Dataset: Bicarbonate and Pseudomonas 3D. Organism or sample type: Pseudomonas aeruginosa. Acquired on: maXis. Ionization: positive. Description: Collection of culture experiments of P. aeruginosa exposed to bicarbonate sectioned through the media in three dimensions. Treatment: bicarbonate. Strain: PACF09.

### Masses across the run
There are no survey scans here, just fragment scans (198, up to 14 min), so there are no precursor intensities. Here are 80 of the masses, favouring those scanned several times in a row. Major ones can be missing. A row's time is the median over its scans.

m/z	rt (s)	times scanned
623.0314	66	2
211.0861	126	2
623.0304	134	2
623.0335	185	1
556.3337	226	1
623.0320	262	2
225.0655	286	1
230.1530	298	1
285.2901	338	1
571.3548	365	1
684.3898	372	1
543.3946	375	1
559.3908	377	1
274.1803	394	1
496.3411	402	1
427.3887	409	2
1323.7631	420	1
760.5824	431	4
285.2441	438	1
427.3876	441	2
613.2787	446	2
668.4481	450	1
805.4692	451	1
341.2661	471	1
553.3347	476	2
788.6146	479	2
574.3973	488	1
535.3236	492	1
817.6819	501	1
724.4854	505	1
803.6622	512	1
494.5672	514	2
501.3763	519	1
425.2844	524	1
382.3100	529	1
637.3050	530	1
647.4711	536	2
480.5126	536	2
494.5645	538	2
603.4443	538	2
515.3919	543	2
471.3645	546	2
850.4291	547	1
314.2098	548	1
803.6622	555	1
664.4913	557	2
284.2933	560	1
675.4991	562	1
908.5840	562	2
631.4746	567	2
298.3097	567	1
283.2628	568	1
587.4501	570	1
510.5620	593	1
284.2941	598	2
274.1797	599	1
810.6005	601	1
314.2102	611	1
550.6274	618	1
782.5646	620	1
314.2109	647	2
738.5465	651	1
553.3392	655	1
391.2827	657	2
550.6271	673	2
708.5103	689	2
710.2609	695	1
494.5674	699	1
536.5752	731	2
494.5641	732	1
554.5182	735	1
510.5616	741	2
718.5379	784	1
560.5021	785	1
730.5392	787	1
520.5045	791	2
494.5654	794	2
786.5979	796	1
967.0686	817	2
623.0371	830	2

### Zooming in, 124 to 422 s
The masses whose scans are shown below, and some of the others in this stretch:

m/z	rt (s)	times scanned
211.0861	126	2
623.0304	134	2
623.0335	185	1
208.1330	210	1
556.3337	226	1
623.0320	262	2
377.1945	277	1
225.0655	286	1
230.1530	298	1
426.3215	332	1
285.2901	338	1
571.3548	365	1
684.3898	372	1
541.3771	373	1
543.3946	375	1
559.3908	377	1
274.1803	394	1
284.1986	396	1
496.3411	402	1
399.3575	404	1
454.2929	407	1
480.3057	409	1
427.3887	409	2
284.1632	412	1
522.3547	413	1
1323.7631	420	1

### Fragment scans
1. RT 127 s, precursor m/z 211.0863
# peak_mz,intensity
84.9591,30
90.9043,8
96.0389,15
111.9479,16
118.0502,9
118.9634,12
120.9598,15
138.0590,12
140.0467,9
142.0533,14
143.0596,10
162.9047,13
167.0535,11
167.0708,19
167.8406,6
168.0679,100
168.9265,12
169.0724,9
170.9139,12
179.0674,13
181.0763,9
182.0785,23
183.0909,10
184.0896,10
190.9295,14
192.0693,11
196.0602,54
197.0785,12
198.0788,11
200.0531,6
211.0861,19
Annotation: C13H11N2O+; most likely C13H10N2O as [M+H]+. No structure assigned. Some main peaks are unassigned, so the spectrum may be mixed.

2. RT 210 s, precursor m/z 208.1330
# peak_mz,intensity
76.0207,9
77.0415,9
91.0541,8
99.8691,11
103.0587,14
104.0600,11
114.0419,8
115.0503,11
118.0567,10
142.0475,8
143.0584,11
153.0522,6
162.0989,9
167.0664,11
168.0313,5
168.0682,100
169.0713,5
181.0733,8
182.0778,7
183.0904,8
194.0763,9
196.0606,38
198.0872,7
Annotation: Ion formula probably C12H18NO2+. A better scan would help confirm this. Some main peaks are unassigned, so the spectrum may be mixed.

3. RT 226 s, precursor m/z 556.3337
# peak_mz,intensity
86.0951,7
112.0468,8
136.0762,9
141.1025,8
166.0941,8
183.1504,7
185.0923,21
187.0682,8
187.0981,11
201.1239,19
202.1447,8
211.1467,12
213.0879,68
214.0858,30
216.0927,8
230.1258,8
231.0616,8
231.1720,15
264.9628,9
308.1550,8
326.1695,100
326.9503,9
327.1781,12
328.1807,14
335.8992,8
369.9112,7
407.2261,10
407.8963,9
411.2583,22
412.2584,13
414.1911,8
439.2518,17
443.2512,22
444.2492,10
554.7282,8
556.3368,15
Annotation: Ion formula probably C26H46N5O8+. (p = 0.61).
Peaks: 86.0951: C5H12N+; 136.0762: C8H10NO+; 141.1025: C7H13N2O+; 185.0923: C8H13N2O3+; 187.0981: C10H11N4+; 201.1239: C9H17N2O3+; 202.1447: C10H20NO3+; 211.1467: C16H19+; 213.0879: C9H13N2O4+; 214.0858: C13H12NO2+; 231.0616: C8H11N2O6+; 231.1720: C14H21N3+•; 308.1550: C10H22N5O6+; 326.1695: C15H24N3O5+; 328.1807: C10H26N5O7+; 407.2261: C20H31N4O5+; 411.2583: C20H35N4O5+; 412.2584: C24H34N3O3+; 439.2518: C21H35N4O6+; 444.2492: C24H34N3O5+; 556.3368: C26H46N5O8+ precursor

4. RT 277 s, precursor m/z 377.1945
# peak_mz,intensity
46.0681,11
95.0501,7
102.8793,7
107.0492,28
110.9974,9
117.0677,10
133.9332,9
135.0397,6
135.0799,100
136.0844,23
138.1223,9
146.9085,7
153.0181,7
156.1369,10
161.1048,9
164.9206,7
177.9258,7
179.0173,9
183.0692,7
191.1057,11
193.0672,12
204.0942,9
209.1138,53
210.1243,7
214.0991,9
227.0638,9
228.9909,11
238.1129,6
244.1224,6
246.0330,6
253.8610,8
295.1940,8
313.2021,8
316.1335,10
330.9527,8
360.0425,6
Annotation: Likely Bisphenol A bis(2,3-dihydroxypropyl) ether, CC(C)(c1ccc(OCC(O)CO)cc1)c1ccc(OCC(O)CO)cc1 (C21H28O6, [M+H]+). (p = 0.84). Class: Benzene and substituted derivatives.
Ranked candidates for C21H28O6 [M+H]+: 0.84 Bisphenol A bis(2,3-dihydroxypropyl) ether, CC(C)(c1ccc(OCC(O)CO)cc1)c1ccc(OCC(O)CO)cc1; 0.16 not listed
Peaks: 95.0501: C6H7O+; 107.0492: C7H7O+; 135.0799: C9H11O+; 153.0181: C7H5O4+; 191.1057: C12H15O2+

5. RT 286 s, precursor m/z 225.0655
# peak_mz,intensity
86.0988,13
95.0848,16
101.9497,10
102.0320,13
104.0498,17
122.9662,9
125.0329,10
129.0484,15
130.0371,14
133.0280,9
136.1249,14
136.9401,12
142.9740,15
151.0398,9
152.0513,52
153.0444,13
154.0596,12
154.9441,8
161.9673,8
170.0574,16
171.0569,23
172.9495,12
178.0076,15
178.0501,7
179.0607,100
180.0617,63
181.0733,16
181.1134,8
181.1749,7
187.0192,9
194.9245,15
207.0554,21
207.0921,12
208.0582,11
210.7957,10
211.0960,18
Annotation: [M+H]+ of C13H8N2O2; best candidate, uncertain: phenazine-1-carboxylic acid, O=C(O)c1cccc2nc3ccccc3nc12. Some main peaks are unassigned, so the spectrum may be mixed.

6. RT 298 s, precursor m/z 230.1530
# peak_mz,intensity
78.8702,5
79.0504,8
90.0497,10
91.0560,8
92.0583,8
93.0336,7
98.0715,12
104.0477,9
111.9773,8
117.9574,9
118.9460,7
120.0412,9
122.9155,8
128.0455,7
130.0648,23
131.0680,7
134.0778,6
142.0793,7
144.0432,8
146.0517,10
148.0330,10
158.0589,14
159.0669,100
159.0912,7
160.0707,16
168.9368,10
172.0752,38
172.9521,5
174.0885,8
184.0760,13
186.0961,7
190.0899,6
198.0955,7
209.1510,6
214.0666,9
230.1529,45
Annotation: C15H20NO+; most likely C15H19NO as [M+H]+. No structure assigned. (p = 0.85). Class: Quinolines and derivatives.
Ranked candidates for C15H19NO [M+H]+: 0.11 2-hexyl-1H-quinolin-4-one, CCCCCCc1cc(=O)c2ccccc2[nH]1 (in silico); 0.06 2-(2,3-dimethylbutyl)quinoline-4-one, CC(C)C(C)Cc1cc(=O)c2ccccc2[nH]1; 0.83 not listed
Peaks: 93.0336: C6H5O+; 130.0648: C9H8N+; 144.0432: C9H6NO+ loss of C6H14; 158.0589: C10H8NO+ loss of C5H12; 159.0669: C10H9NO+•; 172.0752: C11H10NO+ loss of C4H10; 230.1529: C15H20NO+ precursor

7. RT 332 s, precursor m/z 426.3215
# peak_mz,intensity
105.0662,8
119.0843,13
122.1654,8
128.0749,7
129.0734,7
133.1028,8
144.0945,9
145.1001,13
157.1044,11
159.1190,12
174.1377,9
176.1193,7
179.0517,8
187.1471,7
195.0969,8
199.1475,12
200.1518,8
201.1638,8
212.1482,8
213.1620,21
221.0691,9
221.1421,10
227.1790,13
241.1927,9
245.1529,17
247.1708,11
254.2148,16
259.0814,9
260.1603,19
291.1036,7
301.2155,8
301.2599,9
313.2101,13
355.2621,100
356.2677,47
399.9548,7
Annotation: Tentatively cholic acid, CC(CCC(=O)O)C1CCC2C3C(O)CC4CC(O)CCC4(C)C3CC(O)C12C or a related isomer (C24H40O5, [M+NH4]+). (p = 0.65). Class: Steroids and steroid derivatives.
Ranked candidates for C24H40O5 [M+NH4]+: 0.12 cholic acid, CC(CCC(=O)O)C1CCC2C3C(O)CC4CC(O)CCC4(C)C3CC(O)C12C; 0.09 1beta,3alpha,7alpha-Trihydroxy-5beta-cholan-24-oic Acid, CC(CCC(=O)O)C1CCC2C3C(O)CC4CC(O)CC(O)C4(C)C3CCC12C; 0.06 avicholic acid, CC(CCC(=O)O)C1C(O)CC2C3C(O)CC4CC(O)CCC4(C)C3CCC21C; 0.06 CC(CCC(=O)O)C1CCC2C3C(O)CC4CC(O)CCC4(C)C3C(O)CC12C; 0.04 CC(C(=O)O)C(C)C1CCC2C3C(O)CC4CC(O)CCC4(C)C3CC(O)C12C; 0.63 not listed
Peaks: 119.0843: C9H11+; 145.1001: C11H13+; 187.1471: C14H19+; 199.1475: C15H19+; 201.1638: C15H21+; 213.1620: C16H21+; 227.1790: C17H23+; 355.2621: C24H35O2+

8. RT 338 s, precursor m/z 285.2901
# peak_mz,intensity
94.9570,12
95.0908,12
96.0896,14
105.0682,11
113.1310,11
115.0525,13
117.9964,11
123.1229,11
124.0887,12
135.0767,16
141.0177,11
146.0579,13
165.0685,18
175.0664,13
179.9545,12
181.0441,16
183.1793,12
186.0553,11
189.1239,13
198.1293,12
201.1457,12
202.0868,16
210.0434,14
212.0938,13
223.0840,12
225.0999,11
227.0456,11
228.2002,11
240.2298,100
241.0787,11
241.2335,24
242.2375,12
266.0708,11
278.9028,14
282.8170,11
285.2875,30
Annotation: Ion formula probably C17H37N2O+. Some main peaks are unassigned, so the spectrum may be mixed.

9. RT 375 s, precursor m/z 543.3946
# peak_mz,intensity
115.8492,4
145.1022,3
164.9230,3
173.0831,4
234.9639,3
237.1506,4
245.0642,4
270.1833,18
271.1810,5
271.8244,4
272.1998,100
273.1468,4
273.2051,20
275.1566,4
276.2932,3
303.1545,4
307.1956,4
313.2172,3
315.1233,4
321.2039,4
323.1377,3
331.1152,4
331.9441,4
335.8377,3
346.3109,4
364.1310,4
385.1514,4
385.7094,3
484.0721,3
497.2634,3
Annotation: Ion formula probably C36H51N2O2+. A better scan would help confirm this. (p = 0.83).
Peaks: 270.1833: C18H24NO+; 271.1810: C17H23N2O+; 272.1998: C18H26NO+

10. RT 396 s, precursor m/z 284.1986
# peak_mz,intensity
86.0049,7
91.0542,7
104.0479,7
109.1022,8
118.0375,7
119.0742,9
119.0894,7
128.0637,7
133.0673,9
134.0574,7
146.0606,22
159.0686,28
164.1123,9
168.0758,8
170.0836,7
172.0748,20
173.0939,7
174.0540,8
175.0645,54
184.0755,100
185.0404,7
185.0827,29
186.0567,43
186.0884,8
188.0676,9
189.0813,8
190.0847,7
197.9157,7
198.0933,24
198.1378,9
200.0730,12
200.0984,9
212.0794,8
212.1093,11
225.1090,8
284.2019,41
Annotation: Fragments with one fitting formula: 109.1022 C8H13+, 91.0542 C7H7+.

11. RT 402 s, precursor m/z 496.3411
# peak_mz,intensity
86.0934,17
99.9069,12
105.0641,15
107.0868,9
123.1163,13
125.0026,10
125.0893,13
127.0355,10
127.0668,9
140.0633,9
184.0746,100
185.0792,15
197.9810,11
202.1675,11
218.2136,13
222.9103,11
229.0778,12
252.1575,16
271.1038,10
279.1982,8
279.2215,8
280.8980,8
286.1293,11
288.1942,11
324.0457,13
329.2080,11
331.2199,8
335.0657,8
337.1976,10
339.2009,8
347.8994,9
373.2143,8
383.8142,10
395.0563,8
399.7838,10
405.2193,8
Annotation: Ion formula probably C24H51NO7P+.

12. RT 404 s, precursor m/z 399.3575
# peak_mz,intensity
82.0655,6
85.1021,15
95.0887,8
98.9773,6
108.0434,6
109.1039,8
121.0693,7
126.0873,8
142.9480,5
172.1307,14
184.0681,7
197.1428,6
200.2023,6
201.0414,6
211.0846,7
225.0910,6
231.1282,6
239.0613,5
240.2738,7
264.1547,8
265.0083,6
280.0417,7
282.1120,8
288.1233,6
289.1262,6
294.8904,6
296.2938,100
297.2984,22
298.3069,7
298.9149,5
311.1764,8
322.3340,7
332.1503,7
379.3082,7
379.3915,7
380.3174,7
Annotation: C23H47N2O3+; most likely C23H46N2O3 as [M+H]+. No structure assigned. (p = 0.90). Class: Carboxylic acids and derivatives.
Ranked candidates for C23H46N2O3 [M+H]+: 0.50 pendecamaine, CCCCCCCCCCCCCCCC(=O)NCCC[N+](C)(C)CC(=O)[O-]; 0.50 not listed
Peaks: 82.0655: C5H8N+; 85.1021: C6H13+; 108.0434: C6H6NO+; 296.2938: C19H38NO+

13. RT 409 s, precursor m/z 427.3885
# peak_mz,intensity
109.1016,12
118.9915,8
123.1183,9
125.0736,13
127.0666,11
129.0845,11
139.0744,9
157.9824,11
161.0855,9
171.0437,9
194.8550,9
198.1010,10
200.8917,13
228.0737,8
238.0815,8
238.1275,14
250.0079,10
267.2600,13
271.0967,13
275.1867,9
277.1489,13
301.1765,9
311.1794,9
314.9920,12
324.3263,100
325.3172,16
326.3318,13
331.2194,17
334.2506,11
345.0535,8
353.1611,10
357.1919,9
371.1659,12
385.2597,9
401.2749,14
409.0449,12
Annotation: Ion formula probably C25H51N2O3+. A better scan would help confirm this. Some main peaks are unassigned, so the spectrum may be mixed.

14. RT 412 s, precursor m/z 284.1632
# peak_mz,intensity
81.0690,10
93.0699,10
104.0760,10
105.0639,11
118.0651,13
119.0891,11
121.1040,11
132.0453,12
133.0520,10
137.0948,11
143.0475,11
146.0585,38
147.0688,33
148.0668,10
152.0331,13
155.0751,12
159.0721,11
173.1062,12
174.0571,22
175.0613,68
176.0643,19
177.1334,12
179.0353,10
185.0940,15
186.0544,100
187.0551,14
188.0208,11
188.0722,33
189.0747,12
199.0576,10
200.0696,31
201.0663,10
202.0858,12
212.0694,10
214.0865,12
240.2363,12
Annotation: Fragments with one fitting formula: 118.0651 C8H8N+, 93.0699 C7H9+.

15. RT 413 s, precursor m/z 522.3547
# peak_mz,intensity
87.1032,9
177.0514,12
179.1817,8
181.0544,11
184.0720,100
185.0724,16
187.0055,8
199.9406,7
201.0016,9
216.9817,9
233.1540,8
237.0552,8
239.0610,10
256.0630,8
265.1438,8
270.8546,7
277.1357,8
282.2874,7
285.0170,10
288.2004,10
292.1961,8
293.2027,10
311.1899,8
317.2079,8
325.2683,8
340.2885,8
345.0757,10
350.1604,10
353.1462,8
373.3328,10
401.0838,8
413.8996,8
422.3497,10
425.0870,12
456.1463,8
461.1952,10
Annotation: Ion formula probably C26H53NO7P+. (p = 0.89). Class: Glycerophospholipids.
Peaks: 184.0720: C5H15NO4P+; 233.1540: C15H21O2+; 265.1438: C15H21O4+

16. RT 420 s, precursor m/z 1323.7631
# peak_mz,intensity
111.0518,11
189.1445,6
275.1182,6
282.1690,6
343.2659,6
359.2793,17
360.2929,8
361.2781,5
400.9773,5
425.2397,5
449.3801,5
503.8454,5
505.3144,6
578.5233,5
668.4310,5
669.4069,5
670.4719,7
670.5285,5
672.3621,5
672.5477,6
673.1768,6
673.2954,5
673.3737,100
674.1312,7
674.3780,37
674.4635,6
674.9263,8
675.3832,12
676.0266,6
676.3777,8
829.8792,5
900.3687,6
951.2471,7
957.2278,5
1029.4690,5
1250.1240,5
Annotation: Ion formula probably C64H116NaO26+. This ion alone may not settle the call. Some main peaks are unassigned, so the spectrum may be mixed.

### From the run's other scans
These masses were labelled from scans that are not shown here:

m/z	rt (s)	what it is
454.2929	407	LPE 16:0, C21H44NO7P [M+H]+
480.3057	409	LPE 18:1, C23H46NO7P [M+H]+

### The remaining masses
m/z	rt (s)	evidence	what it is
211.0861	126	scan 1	probably C13H10N2O [M+H]+ (the spectrum may be mixed)
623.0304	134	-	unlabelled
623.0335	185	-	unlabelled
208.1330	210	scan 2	tentatively C12H18NO2+ (the spectrum may be mixed)
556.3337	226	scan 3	tentatively C26H46N5O8+
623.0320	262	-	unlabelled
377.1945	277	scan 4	likely Bisphenol A bis(2,3-dihydroxypropyl) ether, C21H28O6 [M+H]+, usually a lab contaminant
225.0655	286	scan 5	tentatively phenazine-1-carboxylic acid, C13H8N2O2 [M+H]+ (the spectrum may be mixed)
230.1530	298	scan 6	probably C15H19NO [M+H]+
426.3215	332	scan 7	tentatively cholic acid or an isomer, C24H40O5 [M+NH4]+
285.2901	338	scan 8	tentatively C17H37N2O+ (the spectrum may be mixed)
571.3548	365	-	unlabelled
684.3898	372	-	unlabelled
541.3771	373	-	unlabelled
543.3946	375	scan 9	tentatively C36H51N2O2+
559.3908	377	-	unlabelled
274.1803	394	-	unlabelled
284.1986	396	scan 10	unlabelled
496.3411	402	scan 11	tentatively C24H51NO7P+
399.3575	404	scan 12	probably C23H46N2O3 [M+H]+
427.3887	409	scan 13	tentatively C25H51N2O3+ (the spectrum may be mixed)
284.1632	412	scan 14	unlabelled
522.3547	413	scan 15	tentatively C26H53NO7P+
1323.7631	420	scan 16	tentatively C64H116NaO26+ (the spectrum may be mixed)